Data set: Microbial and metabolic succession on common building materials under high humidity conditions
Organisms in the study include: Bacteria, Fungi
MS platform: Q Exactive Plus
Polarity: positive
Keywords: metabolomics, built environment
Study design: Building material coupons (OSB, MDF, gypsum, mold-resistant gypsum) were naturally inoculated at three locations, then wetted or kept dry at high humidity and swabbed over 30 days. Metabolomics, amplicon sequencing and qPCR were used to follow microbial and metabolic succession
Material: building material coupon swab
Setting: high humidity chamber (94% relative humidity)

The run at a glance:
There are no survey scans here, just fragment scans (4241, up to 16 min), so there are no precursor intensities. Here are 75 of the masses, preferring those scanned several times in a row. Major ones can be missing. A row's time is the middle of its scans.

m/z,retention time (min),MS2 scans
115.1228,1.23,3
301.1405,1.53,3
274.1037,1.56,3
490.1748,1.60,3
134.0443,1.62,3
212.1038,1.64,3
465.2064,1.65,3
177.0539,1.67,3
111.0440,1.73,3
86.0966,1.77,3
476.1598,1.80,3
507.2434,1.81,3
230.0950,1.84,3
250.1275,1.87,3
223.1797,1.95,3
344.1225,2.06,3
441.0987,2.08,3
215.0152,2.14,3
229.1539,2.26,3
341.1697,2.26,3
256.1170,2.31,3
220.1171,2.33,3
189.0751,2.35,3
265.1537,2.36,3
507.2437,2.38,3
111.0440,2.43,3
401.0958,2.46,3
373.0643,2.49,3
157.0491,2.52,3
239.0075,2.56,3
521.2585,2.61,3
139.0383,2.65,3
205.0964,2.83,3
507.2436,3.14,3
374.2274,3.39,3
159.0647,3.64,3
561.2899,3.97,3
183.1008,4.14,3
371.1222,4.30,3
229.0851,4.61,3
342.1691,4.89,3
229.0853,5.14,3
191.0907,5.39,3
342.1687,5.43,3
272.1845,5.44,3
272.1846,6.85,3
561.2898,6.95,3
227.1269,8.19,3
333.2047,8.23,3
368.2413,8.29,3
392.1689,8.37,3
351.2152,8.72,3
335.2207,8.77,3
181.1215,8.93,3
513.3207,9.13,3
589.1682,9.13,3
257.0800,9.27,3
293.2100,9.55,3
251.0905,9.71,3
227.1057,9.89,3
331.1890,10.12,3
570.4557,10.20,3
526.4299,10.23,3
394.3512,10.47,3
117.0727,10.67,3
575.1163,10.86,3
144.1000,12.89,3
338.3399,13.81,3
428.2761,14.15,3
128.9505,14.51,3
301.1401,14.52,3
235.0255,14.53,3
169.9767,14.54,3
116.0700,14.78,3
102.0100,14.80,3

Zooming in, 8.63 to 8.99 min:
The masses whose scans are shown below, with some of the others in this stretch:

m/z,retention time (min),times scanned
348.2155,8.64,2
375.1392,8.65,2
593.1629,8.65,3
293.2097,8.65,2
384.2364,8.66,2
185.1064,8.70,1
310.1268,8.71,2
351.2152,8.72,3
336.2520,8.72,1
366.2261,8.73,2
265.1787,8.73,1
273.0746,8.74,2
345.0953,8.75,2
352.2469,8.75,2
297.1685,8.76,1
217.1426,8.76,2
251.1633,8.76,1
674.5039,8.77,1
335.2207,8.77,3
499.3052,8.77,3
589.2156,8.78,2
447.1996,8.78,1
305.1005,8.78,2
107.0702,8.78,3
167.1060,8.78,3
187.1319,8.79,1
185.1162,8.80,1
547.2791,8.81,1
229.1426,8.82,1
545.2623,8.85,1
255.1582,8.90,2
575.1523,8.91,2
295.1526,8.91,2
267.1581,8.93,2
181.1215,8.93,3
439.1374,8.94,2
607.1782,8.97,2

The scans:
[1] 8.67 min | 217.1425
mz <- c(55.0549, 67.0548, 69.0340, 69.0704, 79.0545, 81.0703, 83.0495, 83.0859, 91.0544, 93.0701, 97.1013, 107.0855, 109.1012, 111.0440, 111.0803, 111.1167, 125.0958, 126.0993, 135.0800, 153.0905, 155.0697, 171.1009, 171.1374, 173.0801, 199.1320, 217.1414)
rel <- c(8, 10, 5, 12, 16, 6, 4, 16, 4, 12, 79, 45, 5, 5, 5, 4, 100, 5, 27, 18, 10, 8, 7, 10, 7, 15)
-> Tentatively azelaic acid monoethyl ester, CCOC(=O)CCCCCCCC(=O)O (C11H20O4, [M+H]+).
Possible structures for C11H20O4 [M+H]+ (probability):
  0.54 azelaic acid monoethyl ester, CCOC(=O)CCCCCCCC(=O)O
  0.03 Undecanedioic acid, O=C(O)CCCCCCCCCC(=O)O
  0.43 none of these
Fragment ions:
  55.0549: C4H7+
  67.0548: C5H7+
  69.0340: C4H5O+
  69.0704: C5H9+
  79.0545: C6H7+
  81.0703: C6H9+
  83.0859: C6H11+
  93.0701: C7H9+
  97.1013: C7H13+
  107.0855: C8H11+
  109.1012: C8H13+
  111.0440: C6H7O2+
  111.0803: C7H11O+
  125.0958: C8H13O+ (C3H8O3 lost)
  135.0800: C9H11O+
  153.0905: C9H13O2+
  155.0697: C8H11O3+
  171.1009: C9H15O3+ (C2H6O lost)
  171.1374: C10H19O2+ (CH2O2 lost)
  173.0801: C8H13O4+ (C3H8 lost)
  199.1320: C11H19O3+ (H2O lost)
  217.1414: precursor

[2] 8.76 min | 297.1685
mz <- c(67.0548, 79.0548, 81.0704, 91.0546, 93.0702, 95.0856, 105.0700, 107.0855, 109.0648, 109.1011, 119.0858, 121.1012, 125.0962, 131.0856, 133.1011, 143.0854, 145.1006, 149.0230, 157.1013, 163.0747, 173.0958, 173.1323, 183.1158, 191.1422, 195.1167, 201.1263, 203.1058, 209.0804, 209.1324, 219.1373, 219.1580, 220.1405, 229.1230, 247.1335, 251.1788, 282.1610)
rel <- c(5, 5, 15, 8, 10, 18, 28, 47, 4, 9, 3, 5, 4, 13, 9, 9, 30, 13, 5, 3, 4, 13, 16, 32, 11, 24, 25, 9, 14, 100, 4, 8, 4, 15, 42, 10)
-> C16H25O5+; most likely C16H24O5 as [M+H]+. No structure assigned.
Fragment ions:
  67.0548: C5H7+
  79.0548: C6H7+
  81.0704: C6H9+
  91.0546: C7H7+
  93.0702: C7H9+
  95.0856: C7H11+
  105.0700: C8H9+
  107.0855: C8H11+
  109.1011: C8H13+
  121.1012: C9H13+
  131.0856: C10H11+
  133.1011: C10H13+
  143.0854: C11H11+
  145.1006: C11H13+
  149.0230: C8H5O3+
  157.1013: C12H13+
  173.1323: C13H17+
  183.1158: C14H15+
  191.1422: C13H19O+
  195.1167: C15H15+
  201.1263: C14H17O+
  203.1058: C13H15O2+
  209.0804: C11H13O4+ (C5H12O lost)
  219.1373: C14H19O2+ (C2H6O3 lost)
  247.1335: C15H19O3+

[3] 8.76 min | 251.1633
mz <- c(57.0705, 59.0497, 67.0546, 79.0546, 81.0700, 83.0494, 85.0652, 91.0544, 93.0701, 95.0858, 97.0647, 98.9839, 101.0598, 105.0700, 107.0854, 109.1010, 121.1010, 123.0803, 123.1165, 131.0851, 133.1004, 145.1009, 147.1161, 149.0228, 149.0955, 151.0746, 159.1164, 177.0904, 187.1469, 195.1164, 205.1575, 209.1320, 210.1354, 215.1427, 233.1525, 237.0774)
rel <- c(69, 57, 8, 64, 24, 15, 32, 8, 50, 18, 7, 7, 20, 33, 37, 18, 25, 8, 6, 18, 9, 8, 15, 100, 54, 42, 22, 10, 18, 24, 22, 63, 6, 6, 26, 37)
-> C15H23O3+; most likely C15H22O3 as [M+H]+. No structure assigned.
Fragment ions:
  57.0705: C4H9+
  59.0497: C3H7O+
  67.0546: C5H7+
  79.0546: C6H7+
  81.0700: C6H9+
  83.0494: C5H7O+
  85.0652: C5H9O+
  91.0544: C7H7+
  93.0701: C7H9+
  95.0858: C7H11+
  97.0647: C6H9O+
  101.0598: C5H9O2+
  105.0700: C8H9+
  107.0854: C8H11+
  109.1010: C8H13+
  121.1010: C9H13+
  123.0803: C8H11O+
  123.1165: C9H15+
  131.0851: C10H11+
  133.1004: C10H13+
  145.1009: C11H13+
  147.1161: C11H15+
  149.0955: C10H13O+
  151.0746: C9H11O2+
  159.1164: C12H15+ (C3H8O3 lost)
  177.0904: C11H13O2+ (C4H10O lost)
  205.1575: C14H21O+ (CH2O2 lost)
  215.1427: C15H19O+ (2 H2O lost)
  233.1525: C15H21O2+ (H2O lost)

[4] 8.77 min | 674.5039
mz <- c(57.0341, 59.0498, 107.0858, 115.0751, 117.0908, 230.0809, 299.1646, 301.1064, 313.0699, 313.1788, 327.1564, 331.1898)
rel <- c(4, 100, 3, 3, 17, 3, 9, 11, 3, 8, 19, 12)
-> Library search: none. No confident formula. Low-mass fragments fit 117.0908 C6H13O2+, 59.0498 C3H7O+.

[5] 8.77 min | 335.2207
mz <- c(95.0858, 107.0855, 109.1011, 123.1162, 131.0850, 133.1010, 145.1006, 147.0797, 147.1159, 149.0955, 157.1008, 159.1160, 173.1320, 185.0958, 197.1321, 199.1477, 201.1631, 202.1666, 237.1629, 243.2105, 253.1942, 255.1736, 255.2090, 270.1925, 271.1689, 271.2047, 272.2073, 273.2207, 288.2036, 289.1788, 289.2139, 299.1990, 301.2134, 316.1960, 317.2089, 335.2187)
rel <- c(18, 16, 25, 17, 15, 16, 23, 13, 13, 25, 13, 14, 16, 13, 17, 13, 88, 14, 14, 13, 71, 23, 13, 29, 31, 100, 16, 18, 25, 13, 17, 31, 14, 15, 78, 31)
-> C20H31O4+; most likely C20H30O4 as [M+H]+. No structure assigned.
Possible structures for C20H30O4 [M+H]+ (probability):
  0.14 CC(C)C1(O)C=C2C(=O)CC3C(C)(C(=O)O)CCCC3(C)C2CC1
  0.07 C=CC1(C)CC(O)C2(CCC3C(C)(C(=O)O)CCCC3(C)C2=O)C1
  0.06 C=C1C(O)C23CCC4C(C)(C(=O)O)CCCC4(C)C2CCC1(O)C3
  0.06 9,13-Epidioxy-8(14)-abieten-18-oic acid, CC(C)C12C=C3CCC4C(C)(C(=O)O)CCCC4(C)C3(CC1)OO2
  0.03 CC(C)C1=CC23CCC4C(C)(C(=O)O)CCCC4(C)C2CC1OO3
  0.64 none of these
Fragment ions:
  95.0858: C7H11+
  107.0855: C8H11+
  109.1011: C8H13+
  123.1162: C9H15+
  131.0850: C10H11+
  133.1010: C10H13+
  145.1006: C11H13+
  147.0797: C10H11O+
  147.1159: C11H15+
  149.0955: C10H13O+
  157.1008: C12H13+
  159.1160: C12H15+
  173.1320: C13H17+
  199.1477: C15H19+
  201.1631: C15H21+
  237.1629: C18H21+
  243.2105: C18H27+ (C2H4O4 lost)
  253.1942: C19H25+
  255.1736: C18H23O+
  271.1689: C18H23O2+
  271.2047: C19H27O+ (CH2O2 + H2O lost)
  273.2207: C19H29O+ (CH2O3 lost)
  289.1788: C18H25O3+ (C2H6O lost)
  299.1990: C20H27O2+ (2 H2O lost)
  335.2187: precursor

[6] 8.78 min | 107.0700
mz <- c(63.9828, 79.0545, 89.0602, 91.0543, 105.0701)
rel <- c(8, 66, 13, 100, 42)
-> The ion is C4H11O3+. Much of the strong signal is not assigned to this ion.

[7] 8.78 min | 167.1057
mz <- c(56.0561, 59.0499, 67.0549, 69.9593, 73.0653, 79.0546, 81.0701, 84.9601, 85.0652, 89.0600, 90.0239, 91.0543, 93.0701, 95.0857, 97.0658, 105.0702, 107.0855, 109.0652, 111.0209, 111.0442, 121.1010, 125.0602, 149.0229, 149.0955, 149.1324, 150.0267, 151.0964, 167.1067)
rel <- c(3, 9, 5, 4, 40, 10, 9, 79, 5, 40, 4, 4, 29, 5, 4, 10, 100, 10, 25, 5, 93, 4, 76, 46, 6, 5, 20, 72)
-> C10H15O2+; most likely C10H14O2 as [M+H]+. No structure assigned.
Possible structures for C10H14O2 [M+H]+ (probability):
  0.18 C=C(C)C1CC(=O)C2(C)OC2C1
  0.11 Nepetalactone, CC1=COC(=O)C2C(C)CCC12
  0.07 Wine lactone, CC1=CC2OC(=O)C(C)C2CC1
  0.64 none of these
Fragment ions:
  59.0499: C3H7O+
  67.0549: C5H7+
  73.0653: C4H9O+ (C6H6O lost)
  79.0546: C6H7+ (C4H8O2 lost)
  81.0701: C6H9+ (C4H6O2 lost)
  85.0652: C5H9O+ (C5H6O lost)
  93.0701: C7H9+ (C3H6O2 lost)
  95.0857: C7H11+ (C3H4O2 lost)
  105.0702: C8H9+ (C2H6O2 lost)
  107.0855: C8H11+ (C2H4O2 lost)
  109.0652: C7H9O+ (C3H6O lost)
  111.0442: C6H7O2+ (C4H8 lost)
  121.1010: C9H13+ (CH2O2 lost)
  149.0955: C10H13O+ (H2O lost)
  167.1067: precursor

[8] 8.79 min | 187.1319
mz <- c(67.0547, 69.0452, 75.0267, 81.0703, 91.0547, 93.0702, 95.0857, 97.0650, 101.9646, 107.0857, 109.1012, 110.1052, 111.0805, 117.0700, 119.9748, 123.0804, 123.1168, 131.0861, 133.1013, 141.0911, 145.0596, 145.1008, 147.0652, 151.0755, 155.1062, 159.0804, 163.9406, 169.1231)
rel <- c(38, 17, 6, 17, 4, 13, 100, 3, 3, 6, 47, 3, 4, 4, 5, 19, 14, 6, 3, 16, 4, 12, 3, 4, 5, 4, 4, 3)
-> The ion is C10H19O3+.
Fragment ions:
  67.0547: C5H7+
  81.0703: C6H9+
  91.0547: C7H7+
  93.0702: C7H9+
  95.0857: C7H11+ (C3H8O3 lost)
  107.0857: C8H11+
  109.1012: C8H13+ (C2H6O3 lost)
  117.0700: C9H9+
  123.0804: C8H11O+
  123.1168: C9H15+ (CH2O2 + H2O lost)
  141.0911: C8H13O2+ (C2H6O lost)
  155.1062: C9H15O2+ (CH4O lost)

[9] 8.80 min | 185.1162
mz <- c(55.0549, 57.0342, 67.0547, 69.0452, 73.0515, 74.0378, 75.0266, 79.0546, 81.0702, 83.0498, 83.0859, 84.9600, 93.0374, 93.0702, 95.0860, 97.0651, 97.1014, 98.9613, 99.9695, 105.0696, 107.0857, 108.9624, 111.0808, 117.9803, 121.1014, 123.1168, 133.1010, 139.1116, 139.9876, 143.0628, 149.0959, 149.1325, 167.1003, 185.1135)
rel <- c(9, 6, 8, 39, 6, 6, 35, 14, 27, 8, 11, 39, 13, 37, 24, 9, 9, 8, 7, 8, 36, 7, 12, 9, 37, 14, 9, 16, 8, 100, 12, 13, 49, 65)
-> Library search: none. No confident formula. Neutral losses: 2 H2O to 149.0959, CH2O2 to 139.1116, CH2O2 + H2O to 121.1014. Low-mass fragments fit 139.1116 C9H15O+, 133.1010 C10H13+, 123.1168 C9H15+, 121.1014 C9H13+, 111.0808 C7H11O+, 107.0857 C8H11+, 97.1014 C7H13+, 97.0651 C6H9O+, 95.0860 C7H11+, 93.0702 C7H9+, 83.0859 C6H11+, 81.0702 C6H9+, 79.0546 C6H7+, 67.0547 C5H7+, 55.0549 C4H7+.

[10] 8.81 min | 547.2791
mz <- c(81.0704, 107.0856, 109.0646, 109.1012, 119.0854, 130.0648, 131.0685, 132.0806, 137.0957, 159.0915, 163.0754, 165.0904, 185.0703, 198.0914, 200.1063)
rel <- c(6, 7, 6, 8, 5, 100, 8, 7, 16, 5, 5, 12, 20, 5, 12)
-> The ion is C32H39N2O6+.
Fragment ions:
  81.0704: C6H9+
  107.0856: C8H11+
  109.0646: C7H9O+
  109.1012: C8H13+
  119.0854: C9H11+
  130.0648: C9H8N+
  132.0806: C9H10N+
  137.0957: C9H13O+
  159.0915: C10H11N2+
  163.0754: C10H11O2+
  165.0904: C10H13O2+
  185.0703: C11H9N2O+
  198.0914: C13H12NO+
  200.1063: C13H14NO+

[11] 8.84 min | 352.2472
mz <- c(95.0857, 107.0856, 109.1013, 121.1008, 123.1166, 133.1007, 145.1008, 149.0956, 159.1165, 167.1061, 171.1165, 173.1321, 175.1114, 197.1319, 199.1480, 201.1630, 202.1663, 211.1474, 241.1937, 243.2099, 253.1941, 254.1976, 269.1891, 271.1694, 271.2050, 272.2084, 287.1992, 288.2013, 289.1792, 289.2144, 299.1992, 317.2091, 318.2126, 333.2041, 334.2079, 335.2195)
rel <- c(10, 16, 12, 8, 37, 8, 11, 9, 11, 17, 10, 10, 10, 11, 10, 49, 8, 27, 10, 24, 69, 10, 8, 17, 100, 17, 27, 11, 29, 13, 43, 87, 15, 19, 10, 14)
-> Comes out with scan 5, and together they fit one molecule, C20H30O4, as [M+H]+ there and [M+NH4]+ here. So this ion is probably C20H34NO4+.
Possible structures for C20H30O4 [M+NH4]+ (probability):
  0.06 CC12CCC3(C1)C(=O)CC1C(C)(C(=O)O)CCCC1(C)C3C(O)C2
  0.05 CC12CCOC1C1C(=O)CC3C(C)(C(=O)O)CCCC3(C)C1CC2
  0.89 none of these
Fragment ions:
  95.0857: C7H11+
  107.0856: C8H11+
  109.1013: C8H13+
  121.1008: C9H13+
  123.1166: C9H15+
  133.1007: C10H13+
  145.1008: C11H13+
  149.0956: C10H13O+
  159.1165: C12H15+
  167.1061: C10H15O2+
  171.1165: C13H15+
  173.1321: C13H17+
  175.1114: C12H15O+
  201.1630: C15H21+
  241.1937: C18H25+
  243.2099: C18H27+
  253.1941: C19H25+
  269.1891: C19H25O+
  271.1694: C18H23O2+
  271.2050: C19H27O+
  287.1992: C19H27O2+
  289.1792: C18H25O3+
  299.1992: C20H27O2+ (2 H2O + NH3 lost)

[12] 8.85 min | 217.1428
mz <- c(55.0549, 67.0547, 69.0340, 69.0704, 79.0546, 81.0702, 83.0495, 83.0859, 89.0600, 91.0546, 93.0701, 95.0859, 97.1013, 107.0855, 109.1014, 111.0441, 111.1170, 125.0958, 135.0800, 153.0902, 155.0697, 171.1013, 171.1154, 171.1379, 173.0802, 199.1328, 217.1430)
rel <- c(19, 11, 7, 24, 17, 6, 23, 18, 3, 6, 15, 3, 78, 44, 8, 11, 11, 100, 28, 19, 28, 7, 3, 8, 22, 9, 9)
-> [M+H]+ of C11H20O4; a weak lead is 10-Methoxy-10-oxodecanoic acid, COC(=O)CCCCCCCCC(=O)O or something close to it.
Fragment ions:
  55.0549: C4H7+
  67.0547: C5H7+
  69.0340: C4H5O+
  69.0704: C5H9+
  79.0546: C6H7+
  81.0702: C6H9+
  83.0495: C5H7O+
  83.0859: C6H11+
  91.0546: C7H7+
  93.0701: C7H9+
  97.1013: C7H13+
  107.0855: C8H11+
  109.1014: C8H13+
  111.0441: C6H7O2+
  111.1170: C8H15+
  125.0958: C8H13O+ (C3H8O3 lost)
  135.0800: C9H11O+
  153.0902: C9H13O2+
  155.0697: C8H11O3+
  171.1013: C9H15O3+ (C2H6O lost)
  171.1379: C10H19O2+ (CH2O2 lost)
  173.0802: C8H13O4+ (C3H8 lost)
  199.1328: C11H19O3+ (H2O lost)
  217.1430: precursor

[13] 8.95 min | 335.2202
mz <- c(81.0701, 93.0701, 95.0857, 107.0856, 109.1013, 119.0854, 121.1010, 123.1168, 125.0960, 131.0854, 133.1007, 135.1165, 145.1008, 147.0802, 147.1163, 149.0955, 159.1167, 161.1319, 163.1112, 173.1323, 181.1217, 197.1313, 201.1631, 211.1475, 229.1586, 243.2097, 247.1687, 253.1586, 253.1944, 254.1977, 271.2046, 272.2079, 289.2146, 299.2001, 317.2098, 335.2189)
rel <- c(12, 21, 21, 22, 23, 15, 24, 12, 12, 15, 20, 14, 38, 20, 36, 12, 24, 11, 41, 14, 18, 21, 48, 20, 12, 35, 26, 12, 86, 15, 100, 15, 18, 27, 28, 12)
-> C20H31O4+; most likely C20H30O4 as [M+H]+. No structure assigned.
Possible structures for C20H30O4 [M+H]+ (probability):
  0.07 C=CC1(C)CC(O)C2(CCC3C(C)(C(=O)O)CCCC3(C)C2=O)C1
  0.03 CC(C)C1(O)C=C2C(=O)CC3C(C)(C(=O)O)CCCC3(C)C2CC1
  0.90 none of these
Fragment ions:
  81.0701: C6H9+
  93.0701: C7H9+
  95.0857: C7H11+
  107.0856: C8H11+
  109.1013: C8H13+
  119.0854: C9H11+
  121.1010: C9H13+
  123.1168: C9H15+
  125.0960: C8H13O+
  131.0854: C10H11+
  133.1007: C10H13+
  135.1165: C10H15+
  145.1008: C11H13+
  147.0802: C10H11O+
  147.1163: C11H15+
  149.0955: C10H13O+
  159.1167: C12H15+
  161.1319: C12H17+
  163.1112: C11H15O+
  173.1323: C13H17+
  181.1217: C11H17O2+
  201.1631: C15H21+
  229.1586: C16H21O+
  243.2097: C18H27+ (C2H4O4 lost)
  247.1687: C16H23O2+ (C4H8O2 lost)
  253.1586: C18H21O+
  253.1944: C19H25+
  271.2046: C19H27O+ (CH2O2 + H2O lost)
  289.2146: C19H29O2+ (CH2O2 lost)
  299.2001: C20H27O2+ (2 H2O lost)
  317.2098: C20H29O3+ (H2O lost)
  335.2189: precursor

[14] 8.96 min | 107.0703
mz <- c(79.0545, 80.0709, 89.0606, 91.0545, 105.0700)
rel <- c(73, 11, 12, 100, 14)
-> The ion is C4H11O3+. Much of the strong signal is not assigned to this ion.

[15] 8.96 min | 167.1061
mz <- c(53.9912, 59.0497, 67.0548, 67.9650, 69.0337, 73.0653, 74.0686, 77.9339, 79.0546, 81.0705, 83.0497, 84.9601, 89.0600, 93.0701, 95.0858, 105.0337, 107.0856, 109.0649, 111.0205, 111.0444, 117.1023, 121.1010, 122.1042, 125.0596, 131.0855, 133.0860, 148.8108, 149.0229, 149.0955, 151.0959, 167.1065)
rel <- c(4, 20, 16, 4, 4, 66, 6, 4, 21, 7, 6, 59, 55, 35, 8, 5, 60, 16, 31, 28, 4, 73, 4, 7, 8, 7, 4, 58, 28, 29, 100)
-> The ion is C10H15O2+.
Fragment ions:
  59.0497: C3H7O+
  67.0548: C5H7+
  69.0337: C4H5O+ (C6H10O lost)
  73.0653: C4H9O+ (C6H6O lost)
  79.0546: C6H7+ (C4H8O2 lost)
  81.0705: C6H9+ (C4H6O2 lost)
  83.0497: C5H7O+ (C5H8O lost)
  93.0701: C7H9+ (C3H6O2 lost)
  95.0858: C7H11+ (C3H4O2 lost)
  105.0337: C7H5O+
  107.0856: C8H11+ (C2H4O2 lost)
  109.0649: C7H9O+ (C3H6O lost)
  111.0444: C6H7O2+ (C4H8 lost)
  121.1010: C9H13+ (CH2O2 lost)
  125.0596: C7H9O2+ (C3H6 lost)
  131.0855: C10H11+ (2 H2O lost)
  149.0955: C10H13O+ (H2O lost)
  167.1065: precursor

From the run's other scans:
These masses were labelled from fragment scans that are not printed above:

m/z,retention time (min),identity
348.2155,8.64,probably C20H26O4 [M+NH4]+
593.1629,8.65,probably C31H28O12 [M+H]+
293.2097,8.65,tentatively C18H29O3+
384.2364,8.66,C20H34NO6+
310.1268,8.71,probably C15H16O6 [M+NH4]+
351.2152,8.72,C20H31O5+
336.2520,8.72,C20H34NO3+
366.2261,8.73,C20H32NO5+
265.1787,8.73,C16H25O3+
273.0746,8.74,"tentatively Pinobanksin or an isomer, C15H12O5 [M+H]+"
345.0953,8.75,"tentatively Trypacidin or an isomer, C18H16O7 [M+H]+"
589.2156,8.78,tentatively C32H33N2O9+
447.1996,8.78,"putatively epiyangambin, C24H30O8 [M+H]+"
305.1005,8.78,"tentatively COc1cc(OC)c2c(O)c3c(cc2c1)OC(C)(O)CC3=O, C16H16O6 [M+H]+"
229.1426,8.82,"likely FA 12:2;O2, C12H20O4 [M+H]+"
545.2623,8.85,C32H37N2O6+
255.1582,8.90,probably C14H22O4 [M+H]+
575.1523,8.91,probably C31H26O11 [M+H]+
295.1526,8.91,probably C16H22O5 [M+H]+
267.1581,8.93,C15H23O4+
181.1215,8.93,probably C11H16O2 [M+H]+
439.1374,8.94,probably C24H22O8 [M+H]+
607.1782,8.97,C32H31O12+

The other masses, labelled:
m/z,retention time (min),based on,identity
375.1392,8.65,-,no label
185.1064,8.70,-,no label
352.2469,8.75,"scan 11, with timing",probably [M+NH4]+ of the molecule that gives 335.2207 (C20H30O4)
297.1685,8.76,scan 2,probably C16H24O5 [M+H]+
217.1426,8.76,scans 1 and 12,"tentatively azelaic acid monoethyl ester, C11H20O4 [M+H]+"
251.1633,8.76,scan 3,probably C15H22O3 [M+H]+
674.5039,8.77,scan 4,no label
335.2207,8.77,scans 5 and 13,probably C20H30O4 [M+H]+
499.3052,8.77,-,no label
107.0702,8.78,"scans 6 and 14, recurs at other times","probably C4H11O3+ (the spectrum may be mixed) (perhaps background, or a peak's tail)"
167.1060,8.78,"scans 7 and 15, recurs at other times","probably C10H14O2 [M+H]+ (perhaps background, or a peak's tail)"
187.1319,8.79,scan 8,C10H19O3+
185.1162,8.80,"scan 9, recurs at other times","no label (perhaps background, or a peak's tail)"
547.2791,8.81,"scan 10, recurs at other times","C32H39N2O6+ (perhaps background, or a peak's tail)"

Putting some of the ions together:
- At 8.77 min, 2 masses probably come from one molecule, C20H30O4: 335.2207 [M+H]+ and 352.2469 [M+NH4]+.